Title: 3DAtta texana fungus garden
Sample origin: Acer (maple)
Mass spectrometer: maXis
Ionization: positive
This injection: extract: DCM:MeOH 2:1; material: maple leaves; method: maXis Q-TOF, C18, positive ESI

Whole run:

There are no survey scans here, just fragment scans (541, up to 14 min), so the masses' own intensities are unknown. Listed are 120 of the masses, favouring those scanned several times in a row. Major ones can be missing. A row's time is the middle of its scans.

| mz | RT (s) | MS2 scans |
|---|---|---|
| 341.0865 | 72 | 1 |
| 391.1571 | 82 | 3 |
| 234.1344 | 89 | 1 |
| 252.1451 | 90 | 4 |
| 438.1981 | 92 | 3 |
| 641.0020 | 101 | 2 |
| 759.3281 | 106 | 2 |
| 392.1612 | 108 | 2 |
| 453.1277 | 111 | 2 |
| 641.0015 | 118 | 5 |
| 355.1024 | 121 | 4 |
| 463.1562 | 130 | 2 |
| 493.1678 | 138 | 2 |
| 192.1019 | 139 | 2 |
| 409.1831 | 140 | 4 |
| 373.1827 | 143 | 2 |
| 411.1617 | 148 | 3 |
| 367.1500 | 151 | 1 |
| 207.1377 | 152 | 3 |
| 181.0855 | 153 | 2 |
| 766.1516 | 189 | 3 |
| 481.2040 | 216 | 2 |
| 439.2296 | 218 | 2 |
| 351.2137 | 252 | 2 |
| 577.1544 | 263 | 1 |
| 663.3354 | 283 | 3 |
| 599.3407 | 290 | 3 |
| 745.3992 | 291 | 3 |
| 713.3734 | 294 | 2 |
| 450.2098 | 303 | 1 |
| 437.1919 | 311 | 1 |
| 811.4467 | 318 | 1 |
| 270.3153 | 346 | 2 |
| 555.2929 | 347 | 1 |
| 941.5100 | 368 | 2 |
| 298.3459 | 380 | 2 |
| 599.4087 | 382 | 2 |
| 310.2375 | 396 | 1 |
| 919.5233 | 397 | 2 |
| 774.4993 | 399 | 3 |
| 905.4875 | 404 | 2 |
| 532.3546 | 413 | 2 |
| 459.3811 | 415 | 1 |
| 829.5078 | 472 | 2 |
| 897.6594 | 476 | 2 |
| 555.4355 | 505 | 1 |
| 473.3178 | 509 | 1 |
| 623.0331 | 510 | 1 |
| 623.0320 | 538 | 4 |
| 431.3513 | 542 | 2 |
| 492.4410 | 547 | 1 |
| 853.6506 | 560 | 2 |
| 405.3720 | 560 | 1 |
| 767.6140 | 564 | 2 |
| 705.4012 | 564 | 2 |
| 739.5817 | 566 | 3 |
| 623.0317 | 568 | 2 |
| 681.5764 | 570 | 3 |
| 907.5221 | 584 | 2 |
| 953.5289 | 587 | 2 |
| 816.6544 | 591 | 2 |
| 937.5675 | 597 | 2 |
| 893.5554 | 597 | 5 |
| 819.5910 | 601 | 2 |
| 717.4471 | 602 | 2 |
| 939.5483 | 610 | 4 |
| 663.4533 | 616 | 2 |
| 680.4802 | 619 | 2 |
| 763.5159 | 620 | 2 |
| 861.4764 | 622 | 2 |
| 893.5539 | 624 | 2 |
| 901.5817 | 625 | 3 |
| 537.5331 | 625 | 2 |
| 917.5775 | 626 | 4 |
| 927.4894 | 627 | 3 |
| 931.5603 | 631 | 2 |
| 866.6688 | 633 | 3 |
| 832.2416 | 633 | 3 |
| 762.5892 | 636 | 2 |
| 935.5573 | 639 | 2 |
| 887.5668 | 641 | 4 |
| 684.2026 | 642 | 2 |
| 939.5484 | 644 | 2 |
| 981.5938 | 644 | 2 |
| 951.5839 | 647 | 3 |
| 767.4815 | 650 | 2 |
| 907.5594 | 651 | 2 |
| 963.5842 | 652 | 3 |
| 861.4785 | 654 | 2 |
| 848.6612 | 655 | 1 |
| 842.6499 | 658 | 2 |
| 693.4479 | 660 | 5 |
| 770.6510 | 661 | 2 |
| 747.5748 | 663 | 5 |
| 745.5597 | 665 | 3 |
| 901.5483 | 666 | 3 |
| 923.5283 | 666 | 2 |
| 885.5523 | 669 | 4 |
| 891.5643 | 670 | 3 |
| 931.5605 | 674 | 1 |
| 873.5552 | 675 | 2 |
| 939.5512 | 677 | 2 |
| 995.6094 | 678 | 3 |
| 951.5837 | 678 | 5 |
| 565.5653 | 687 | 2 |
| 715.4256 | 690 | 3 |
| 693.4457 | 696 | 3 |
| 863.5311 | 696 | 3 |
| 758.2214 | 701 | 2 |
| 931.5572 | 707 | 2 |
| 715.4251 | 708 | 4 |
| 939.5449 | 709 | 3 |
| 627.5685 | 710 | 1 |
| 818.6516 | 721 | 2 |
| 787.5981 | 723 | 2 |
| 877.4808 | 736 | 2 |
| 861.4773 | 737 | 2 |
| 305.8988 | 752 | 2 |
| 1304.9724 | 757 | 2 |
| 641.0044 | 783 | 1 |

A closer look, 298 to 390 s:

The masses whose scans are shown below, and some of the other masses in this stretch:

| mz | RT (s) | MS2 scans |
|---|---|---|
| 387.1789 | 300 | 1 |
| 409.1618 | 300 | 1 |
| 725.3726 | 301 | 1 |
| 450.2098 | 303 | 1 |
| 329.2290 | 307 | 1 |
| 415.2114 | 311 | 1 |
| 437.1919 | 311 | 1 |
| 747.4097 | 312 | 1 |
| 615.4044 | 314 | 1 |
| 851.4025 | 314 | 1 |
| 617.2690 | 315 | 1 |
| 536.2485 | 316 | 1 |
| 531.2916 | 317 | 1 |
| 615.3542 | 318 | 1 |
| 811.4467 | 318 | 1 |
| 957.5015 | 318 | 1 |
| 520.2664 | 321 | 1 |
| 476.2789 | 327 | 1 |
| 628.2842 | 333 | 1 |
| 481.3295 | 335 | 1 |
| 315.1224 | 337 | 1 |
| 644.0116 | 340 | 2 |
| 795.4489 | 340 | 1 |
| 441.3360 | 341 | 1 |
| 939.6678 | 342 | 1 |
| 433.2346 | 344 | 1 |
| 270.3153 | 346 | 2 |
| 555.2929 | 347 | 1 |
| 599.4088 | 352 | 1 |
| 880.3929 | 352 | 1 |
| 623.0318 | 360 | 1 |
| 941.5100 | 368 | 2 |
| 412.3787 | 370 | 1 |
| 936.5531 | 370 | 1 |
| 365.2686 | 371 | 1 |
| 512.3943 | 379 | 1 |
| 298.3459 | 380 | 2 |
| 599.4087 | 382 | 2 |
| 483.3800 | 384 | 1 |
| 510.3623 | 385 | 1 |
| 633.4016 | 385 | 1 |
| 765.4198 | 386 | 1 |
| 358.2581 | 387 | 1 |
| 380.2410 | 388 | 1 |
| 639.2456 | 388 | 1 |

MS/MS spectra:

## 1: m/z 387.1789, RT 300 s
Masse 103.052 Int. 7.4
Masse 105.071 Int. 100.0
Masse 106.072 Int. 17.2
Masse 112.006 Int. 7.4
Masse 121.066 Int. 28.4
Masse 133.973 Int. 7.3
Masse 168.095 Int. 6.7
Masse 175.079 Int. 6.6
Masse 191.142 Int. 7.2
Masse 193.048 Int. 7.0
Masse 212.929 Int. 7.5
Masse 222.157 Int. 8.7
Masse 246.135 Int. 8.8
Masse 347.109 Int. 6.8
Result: [M+H]+ of C22H26O6, probably Cc1ccc(C2OC3COC(c4ccc(C)cc4)OC3C(C(O)CO)O2)cc1.
Fragment ions: 105.071: C8H9+; 191.142: C13H19O+; 193.048: C10H9O4+
Candidates for C22H26O6 [M+H]+, with the chance of each: 0.71 Cc1ccc(C2OC3COC(c4ccc(C)cc4)OC3C(C(O)CO)O2)cc1; 0.29 not listed

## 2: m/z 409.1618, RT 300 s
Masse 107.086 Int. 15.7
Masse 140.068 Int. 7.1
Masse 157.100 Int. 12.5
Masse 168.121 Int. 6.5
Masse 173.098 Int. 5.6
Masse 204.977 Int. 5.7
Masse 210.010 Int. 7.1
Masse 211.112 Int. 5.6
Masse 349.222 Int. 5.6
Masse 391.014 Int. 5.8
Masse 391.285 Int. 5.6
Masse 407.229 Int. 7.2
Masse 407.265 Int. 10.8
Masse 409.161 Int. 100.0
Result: Appears at about the same time as scan 1, and together they fit one molecule, C22H26O6, as [M+H]+ there and [M+Na]+ here. That would make the ion C22H26NaO6+.

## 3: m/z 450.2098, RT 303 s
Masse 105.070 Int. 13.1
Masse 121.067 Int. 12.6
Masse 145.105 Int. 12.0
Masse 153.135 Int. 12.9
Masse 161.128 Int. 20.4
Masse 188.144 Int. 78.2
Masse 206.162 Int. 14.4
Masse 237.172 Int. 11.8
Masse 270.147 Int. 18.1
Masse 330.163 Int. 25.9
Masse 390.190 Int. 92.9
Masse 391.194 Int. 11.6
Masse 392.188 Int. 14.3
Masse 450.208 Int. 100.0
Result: Neutral losses: C2H4O2 to 390.190, C6H12O6 to 270.147. By mass alone: 105.070 C8H9+.

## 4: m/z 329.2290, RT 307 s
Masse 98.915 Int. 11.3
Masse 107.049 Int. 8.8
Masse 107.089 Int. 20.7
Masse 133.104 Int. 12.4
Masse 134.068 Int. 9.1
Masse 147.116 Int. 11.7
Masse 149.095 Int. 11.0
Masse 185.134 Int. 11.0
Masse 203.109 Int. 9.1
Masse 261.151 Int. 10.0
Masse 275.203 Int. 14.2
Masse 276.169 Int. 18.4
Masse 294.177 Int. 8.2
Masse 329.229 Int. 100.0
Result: By mass alone: 147.116 C11H15+.

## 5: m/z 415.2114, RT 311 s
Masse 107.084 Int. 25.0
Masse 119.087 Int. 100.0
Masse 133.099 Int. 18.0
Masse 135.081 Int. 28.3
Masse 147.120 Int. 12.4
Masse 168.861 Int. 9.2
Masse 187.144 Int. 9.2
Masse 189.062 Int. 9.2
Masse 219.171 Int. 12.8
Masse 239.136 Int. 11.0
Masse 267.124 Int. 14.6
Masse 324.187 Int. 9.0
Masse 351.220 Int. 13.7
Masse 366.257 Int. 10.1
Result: Ion formula C24H31O6+; adduct and structure open. Some main peaks are unassigned, so the spectrum may be mixed.

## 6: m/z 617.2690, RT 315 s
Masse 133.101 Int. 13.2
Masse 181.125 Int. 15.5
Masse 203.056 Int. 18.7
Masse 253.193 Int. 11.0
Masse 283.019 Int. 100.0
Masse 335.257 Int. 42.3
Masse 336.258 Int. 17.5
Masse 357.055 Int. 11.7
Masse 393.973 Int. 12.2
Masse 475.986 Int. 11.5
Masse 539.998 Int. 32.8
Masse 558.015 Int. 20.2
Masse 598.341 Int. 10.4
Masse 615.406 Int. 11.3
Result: Probably LPI 18:3, C27H47O12P, as [M+Na]+.
Fragment ions: 133.101: C10H13+; 283.019: C6H13NaO9P+

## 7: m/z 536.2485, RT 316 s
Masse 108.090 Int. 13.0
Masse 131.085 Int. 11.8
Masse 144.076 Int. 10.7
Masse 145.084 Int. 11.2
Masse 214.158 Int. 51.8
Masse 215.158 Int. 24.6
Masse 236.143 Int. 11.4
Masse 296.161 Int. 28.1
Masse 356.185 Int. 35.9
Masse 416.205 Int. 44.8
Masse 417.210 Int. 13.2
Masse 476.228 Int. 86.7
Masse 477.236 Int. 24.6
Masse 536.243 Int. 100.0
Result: Neutral losses: C2H4O2 to 476.228, C6H12O6 to 356.185. By mass alone: 131.085 C10H11+.

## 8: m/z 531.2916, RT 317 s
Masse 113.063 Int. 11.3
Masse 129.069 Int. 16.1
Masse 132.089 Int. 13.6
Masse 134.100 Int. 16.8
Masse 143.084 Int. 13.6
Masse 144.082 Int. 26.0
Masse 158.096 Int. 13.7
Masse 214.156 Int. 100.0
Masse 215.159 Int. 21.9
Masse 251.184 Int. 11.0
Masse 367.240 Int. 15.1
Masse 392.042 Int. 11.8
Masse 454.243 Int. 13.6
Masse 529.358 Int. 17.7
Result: By mass alone: 158.096 C11H12N+, 129.069 C10H9+.

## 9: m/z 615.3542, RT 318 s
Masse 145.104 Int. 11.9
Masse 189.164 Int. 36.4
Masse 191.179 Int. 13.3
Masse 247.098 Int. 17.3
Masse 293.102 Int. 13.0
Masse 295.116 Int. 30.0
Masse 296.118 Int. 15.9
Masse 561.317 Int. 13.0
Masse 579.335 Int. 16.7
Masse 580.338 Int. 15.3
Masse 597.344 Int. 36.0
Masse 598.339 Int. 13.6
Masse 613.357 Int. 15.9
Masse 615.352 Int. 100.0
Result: Neutral losses: H2O to 597.344, 2 H2O to 579.335.

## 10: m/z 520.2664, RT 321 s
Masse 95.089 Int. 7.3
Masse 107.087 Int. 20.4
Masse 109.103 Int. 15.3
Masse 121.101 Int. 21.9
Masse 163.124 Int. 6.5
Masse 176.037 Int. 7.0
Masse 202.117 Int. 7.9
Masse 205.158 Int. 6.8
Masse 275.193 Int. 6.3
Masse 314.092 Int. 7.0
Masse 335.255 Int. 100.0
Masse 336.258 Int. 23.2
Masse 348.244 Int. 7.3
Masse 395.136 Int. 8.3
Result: Ion formula probably C24H43NO9P+.

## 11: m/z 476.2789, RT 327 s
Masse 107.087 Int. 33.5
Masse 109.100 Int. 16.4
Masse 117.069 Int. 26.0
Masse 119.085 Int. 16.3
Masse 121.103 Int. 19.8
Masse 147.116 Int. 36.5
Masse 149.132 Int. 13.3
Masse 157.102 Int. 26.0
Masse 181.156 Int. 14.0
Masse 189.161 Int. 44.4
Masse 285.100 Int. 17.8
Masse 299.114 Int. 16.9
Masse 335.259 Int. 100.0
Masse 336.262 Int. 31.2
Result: Lipid: LPE 18:3 (C23H42NO7P, [M+H]+).
Fragment ions: 117.069: C9H9+; 119.085: C9H11+; 147.116: C11H15+; 149.132: C11H17+; 157.102: C12H13+; 335.259: C21H35O3+

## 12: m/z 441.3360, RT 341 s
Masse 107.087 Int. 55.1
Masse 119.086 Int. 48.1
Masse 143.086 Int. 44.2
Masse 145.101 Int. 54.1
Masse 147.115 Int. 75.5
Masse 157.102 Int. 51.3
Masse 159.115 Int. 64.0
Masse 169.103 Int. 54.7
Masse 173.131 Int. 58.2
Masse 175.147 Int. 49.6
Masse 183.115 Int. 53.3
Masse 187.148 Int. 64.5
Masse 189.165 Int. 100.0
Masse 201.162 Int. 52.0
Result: Ion formula C29H45O3+; adduct and structure open.

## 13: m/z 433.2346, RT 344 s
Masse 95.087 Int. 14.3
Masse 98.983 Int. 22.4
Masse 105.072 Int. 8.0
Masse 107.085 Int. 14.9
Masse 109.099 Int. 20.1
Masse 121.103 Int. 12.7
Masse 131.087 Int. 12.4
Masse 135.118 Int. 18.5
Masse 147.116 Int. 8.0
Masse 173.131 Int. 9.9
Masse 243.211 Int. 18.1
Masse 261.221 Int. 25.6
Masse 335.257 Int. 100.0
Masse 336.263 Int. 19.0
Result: Neutral losses: H3PO4 to 335.257. By mass alone: 147.116 C11H15+, 107.085 C8H11+.

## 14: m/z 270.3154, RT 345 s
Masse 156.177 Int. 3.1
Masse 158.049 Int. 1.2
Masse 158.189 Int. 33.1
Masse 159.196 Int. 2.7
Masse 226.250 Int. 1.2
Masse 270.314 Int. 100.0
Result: Ion formula C18H40N+; adduct and structure open. A better scan would help confirm this.
Fragment ions: 158.189: C10H24N+; 270.314: precursor

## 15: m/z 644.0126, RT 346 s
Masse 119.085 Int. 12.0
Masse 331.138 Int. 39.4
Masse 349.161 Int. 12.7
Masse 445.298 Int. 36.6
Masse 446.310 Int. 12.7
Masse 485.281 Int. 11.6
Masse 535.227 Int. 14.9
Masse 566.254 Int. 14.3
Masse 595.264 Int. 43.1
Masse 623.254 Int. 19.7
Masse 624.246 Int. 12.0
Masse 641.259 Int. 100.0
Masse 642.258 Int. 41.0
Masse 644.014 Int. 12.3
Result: By mass alone: 119.085 C9H11+.

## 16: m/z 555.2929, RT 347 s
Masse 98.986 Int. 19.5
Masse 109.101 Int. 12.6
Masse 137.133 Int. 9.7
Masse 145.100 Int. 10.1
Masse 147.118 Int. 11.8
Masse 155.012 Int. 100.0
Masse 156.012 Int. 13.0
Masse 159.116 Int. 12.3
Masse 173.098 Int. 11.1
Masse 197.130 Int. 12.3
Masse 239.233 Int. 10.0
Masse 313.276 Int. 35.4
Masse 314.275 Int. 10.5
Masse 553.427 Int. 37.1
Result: Ion formula probably C25H48O11P+. Another ion of the same compound would help confirm this.

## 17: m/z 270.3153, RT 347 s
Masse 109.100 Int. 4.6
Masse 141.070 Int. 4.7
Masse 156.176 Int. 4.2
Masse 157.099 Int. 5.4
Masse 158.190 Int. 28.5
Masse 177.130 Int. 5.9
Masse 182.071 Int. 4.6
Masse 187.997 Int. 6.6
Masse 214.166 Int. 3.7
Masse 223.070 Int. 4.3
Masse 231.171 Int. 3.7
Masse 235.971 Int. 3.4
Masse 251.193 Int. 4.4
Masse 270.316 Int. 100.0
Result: Ion formula C18H40N+; adduct and structure open.

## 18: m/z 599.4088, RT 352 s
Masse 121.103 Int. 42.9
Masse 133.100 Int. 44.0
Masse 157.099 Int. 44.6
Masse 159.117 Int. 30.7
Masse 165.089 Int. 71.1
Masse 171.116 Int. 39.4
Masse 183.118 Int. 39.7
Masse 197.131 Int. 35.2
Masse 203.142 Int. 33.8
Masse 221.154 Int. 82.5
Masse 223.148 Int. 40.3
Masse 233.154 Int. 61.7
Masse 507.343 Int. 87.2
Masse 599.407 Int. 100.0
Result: Ion formula C40H55O4+; adduct and structure open. Likely class: Prenol lipids.
Fragment ions: 133.100: C10H13+; 159.117: C12H15+; 171.116: C13H15+; 197.131: C15H17+; 203.142: C14H19O+; 221.154: C14H21O2+; 223.148: C17H19+; 233.154: C15H21O2+; 507.343: C33H47O4+ loss of C7H8; 599.407: precursor

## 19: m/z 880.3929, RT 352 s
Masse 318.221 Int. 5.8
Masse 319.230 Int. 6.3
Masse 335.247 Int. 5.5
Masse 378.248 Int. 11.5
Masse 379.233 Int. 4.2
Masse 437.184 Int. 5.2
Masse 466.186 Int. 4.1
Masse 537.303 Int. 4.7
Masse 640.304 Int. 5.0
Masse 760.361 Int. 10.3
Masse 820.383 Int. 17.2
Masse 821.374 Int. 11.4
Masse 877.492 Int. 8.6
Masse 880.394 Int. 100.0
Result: Not annotated.

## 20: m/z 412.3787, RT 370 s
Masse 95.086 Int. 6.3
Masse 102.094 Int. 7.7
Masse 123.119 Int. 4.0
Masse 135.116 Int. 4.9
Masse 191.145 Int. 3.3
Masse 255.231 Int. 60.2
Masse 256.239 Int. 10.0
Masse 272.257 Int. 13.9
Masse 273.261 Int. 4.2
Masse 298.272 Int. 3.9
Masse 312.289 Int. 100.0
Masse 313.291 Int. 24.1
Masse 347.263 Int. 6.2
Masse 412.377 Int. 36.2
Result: C25H50NO3+; most likely C25H49NO3 as [M+H]+. No structure assigned. Likely class: Fatty Acyls.
Fragment ions: 95.086: C7H11+; 135.116: C10H15+; 255.231: C16H31O2+; 272.257: C16H34NO2+; 312.289: C19H38NO2+; 412.377: precursor
Candidates for C25H49NO3 [M+H]+, with the chance of each: 0.20 CCCCCCCCCCCCCC(=O)OCCN1C(C)(C)CC(O)CC1(C)C (in silico); 0.80 not listed

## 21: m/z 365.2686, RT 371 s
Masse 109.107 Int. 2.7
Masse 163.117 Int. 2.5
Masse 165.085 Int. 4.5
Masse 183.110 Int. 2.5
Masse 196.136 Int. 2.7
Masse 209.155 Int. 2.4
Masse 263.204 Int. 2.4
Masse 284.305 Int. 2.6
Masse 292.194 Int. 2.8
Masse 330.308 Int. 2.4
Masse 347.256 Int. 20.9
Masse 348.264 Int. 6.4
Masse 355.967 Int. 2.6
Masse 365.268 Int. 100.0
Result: Ion formula C22H37O4+; adduct and structure open.

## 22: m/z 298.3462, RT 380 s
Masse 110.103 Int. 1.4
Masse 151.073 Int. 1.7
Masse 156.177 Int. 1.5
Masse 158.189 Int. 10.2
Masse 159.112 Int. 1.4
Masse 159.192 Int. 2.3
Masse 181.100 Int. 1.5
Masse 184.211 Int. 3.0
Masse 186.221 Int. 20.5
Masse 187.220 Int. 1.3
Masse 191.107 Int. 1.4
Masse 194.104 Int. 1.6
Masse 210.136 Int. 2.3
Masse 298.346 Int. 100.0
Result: Ion formula probably C20H44N+. A better scan would help confirm this.
Fragment ions: 186.221: C12H28N+; 298.346: precursor

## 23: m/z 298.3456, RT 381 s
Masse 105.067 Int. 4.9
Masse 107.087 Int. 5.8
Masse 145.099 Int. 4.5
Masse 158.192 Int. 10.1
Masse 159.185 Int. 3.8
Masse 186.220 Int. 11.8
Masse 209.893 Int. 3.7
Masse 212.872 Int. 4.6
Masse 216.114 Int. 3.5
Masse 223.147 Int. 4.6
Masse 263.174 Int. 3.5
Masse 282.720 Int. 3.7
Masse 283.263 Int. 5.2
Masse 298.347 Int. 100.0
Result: Ion formula probably C20H44N+.

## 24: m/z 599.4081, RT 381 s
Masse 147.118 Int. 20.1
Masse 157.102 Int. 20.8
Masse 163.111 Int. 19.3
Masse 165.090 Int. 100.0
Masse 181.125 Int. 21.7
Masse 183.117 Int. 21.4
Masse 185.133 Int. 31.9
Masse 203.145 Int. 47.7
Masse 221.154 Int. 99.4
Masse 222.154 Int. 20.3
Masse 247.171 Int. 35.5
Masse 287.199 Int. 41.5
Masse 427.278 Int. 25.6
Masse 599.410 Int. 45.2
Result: By mass alone: 157.102 C12H13+.

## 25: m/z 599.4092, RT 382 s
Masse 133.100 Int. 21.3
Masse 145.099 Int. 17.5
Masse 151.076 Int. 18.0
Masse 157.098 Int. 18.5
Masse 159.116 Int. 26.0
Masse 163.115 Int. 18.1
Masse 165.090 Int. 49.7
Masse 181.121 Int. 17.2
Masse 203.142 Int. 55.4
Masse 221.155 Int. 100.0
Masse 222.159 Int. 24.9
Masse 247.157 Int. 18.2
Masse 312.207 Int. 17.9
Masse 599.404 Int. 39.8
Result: Ion formula probably C40H55O4+. Likely class: Prenol lipids. A better scan would help confirm this.
Fragment ions: 133.100: C10H13+; 151.076: C9H11O2+; 159.116: C12H15+; 165.090: C10H13O2+; 181.121: C11H17O2+; 203.142: C14H19O+; 221.155: C14H21O2+; 312.207: C21H28O2+•; 599.404: precursor

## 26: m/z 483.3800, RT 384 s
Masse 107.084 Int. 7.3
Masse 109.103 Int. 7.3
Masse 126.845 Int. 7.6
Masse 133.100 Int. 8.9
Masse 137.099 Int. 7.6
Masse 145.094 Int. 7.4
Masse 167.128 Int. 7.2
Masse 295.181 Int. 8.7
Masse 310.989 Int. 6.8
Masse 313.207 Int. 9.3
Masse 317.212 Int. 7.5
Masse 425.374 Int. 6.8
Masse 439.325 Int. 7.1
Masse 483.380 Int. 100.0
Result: Ion formula probably C30H52NaO3+.

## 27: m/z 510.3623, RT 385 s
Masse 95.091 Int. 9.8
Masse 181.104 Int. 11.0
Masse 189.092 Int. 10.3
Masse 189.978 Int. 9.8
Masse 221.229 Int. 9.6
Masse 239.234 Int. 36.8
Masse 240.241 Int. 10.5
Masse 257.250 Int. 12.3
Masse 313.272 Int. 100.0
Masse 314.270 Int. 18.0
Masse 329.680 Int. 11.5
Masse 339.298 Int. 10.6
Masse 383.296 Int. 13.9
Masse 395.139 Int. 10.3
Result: Tentatively the lipid MGMG 16:0 (C25H48O9, [M+NH4]+).

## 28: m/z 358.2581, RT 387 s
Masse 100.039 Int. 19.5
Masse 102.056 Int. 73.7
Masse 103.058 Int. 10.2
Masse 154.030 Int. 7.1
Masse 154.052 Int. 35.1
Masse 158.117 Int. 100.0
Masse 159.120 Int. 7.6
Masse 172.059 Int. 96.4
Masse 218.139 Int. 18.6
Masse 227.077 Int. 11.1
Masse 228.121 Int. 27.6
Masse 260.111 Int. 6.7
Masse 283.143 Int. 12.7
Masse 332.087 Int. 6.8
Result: C19H36NO5+; most likely C19H35NO5 as [M+H]+. No structure assigned.
Fragment ions: 100.039: C4H6NO2+; 158.117: C8H16NO2+; 172.059: C7H10NO4+; 218.139: C10H20NO4+

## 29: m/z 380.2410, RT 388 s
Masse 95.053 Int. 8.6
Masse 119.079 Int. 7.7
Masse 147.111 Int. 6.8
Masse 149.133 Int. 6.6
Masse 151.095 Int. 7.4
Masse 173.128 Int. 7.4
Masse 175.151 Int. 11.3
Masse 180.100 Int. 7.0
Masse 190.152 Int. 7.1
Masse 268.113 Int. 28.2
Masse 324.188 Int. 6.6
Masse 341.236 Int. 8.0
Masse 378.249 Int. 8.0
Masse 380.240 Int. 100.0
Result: Elutes with scan 28, and the two masses fit one molecule, C19H35NO5, as [M+H]+ there and [M+Na]+ here. The ion is then C19H35NNaO5+.

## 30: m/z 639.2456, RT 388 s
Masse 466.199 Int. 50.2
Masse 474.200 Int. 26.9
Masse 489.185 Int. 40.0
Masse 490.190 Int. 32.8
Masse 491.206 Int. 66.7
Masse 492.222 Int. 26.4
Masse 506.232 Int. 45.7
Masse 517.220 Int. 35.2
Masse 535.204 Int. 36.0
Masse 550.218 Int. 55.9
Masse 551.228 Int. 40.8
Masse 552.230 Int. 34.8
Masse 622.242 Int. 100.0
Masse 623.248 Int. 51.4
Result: Unassigned.

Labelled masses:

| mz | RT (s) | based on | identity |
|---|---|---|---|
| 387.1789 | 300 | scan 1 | likely Cc1ccc(C2OC3COC(c4ccc(C)cc4)OC3C(C(O)CO)O2)cc1, C22H26O6 [M+H]+ |
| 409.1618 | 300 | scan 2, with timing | probably [M+Na]+ of the molecule that gives 387.1789 (C22H26O6) |
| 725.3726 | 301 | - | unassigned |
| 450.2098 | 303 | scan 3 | unassigned |
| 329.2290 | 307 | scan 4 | unassigned |
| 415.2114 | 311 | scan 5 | probably C24H31O6+ (the spectrum may be mixed) |
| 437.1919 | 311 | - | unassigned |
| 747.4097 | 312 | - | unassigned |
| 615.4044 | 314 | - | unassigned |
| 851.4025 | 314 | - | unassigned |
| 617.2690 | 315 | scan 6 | likely LPI 18:3, C27H47O12P [M+Na]+ |
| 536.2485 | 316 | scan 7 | unassigned |
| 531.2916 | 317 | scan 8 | unassigned |
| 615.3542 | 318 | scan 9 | unassigned |
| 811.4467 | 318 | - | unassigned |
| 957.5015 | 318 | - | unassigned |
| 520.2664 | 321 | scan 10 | tentatively C24H43NO9P+ |
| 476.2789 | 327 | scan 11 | LPE 18:3, C23H42NO7P [M+H]+ |
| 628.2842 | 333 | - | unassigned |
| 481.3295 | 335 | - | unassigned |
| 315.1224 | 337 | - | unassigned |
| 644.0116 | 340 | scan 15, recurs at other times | unassigned (perhaps background, or a peak's tail) |
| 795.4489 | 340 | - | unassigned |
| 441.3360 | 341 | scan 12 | probably C29H45O3+ |
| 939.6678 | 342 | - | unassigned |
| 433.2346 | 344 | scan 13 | unassigned |
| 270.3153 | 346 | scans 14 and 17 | probably C18H40N+ |
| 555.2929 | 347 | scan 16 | tentatively C25H48O11P+ |
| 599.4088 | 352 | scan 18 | C40H55O4+ |
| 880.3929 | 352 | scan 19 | unassigned |
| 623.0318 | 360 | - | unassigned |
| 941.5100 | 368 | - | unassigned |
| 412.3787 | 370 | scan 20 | probably C25H49NO3 [M+H]+ |
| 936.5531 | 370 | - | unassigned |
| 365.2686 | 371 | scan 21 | probably C22H37O4+ |
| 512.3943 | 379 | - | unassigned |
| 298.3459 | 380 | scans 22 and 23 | tentatively C20H44N+ |
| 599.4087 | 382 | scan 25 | tentatively C40H55O4+ |
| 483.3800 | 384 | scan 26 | tentatively C30H52NaO3+ |
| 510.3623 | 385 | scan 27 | tentatively MGMG 16:0, C25H48O9 [M+NH4]+ |
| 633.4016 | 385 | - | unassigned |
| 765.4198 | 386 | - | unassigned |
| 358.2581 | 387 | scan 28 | probably C19H35NO5 [M+H]+ |
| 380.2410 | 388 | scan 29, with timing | probably [M+Na]+ of the molecule that gives 358.2581 (C19H35NO5) |
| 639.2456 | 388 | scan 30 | unassigned |

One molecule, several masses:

- At 300 s, 2 masses probably come from one molecule, likely Cc1ccc(C2OC3COC(c4ccc(C)cc4)OC3C(C(O)CO)O2)cc1 (C22H26O6): 387.1789 [M+H]+ and 409.1618 [M+Na]+.
- At 387 s, 2 masses probably come from one molecule, C19H35NO5: 358.2581 [M+H]+ and 380.2410 [M+Na]+.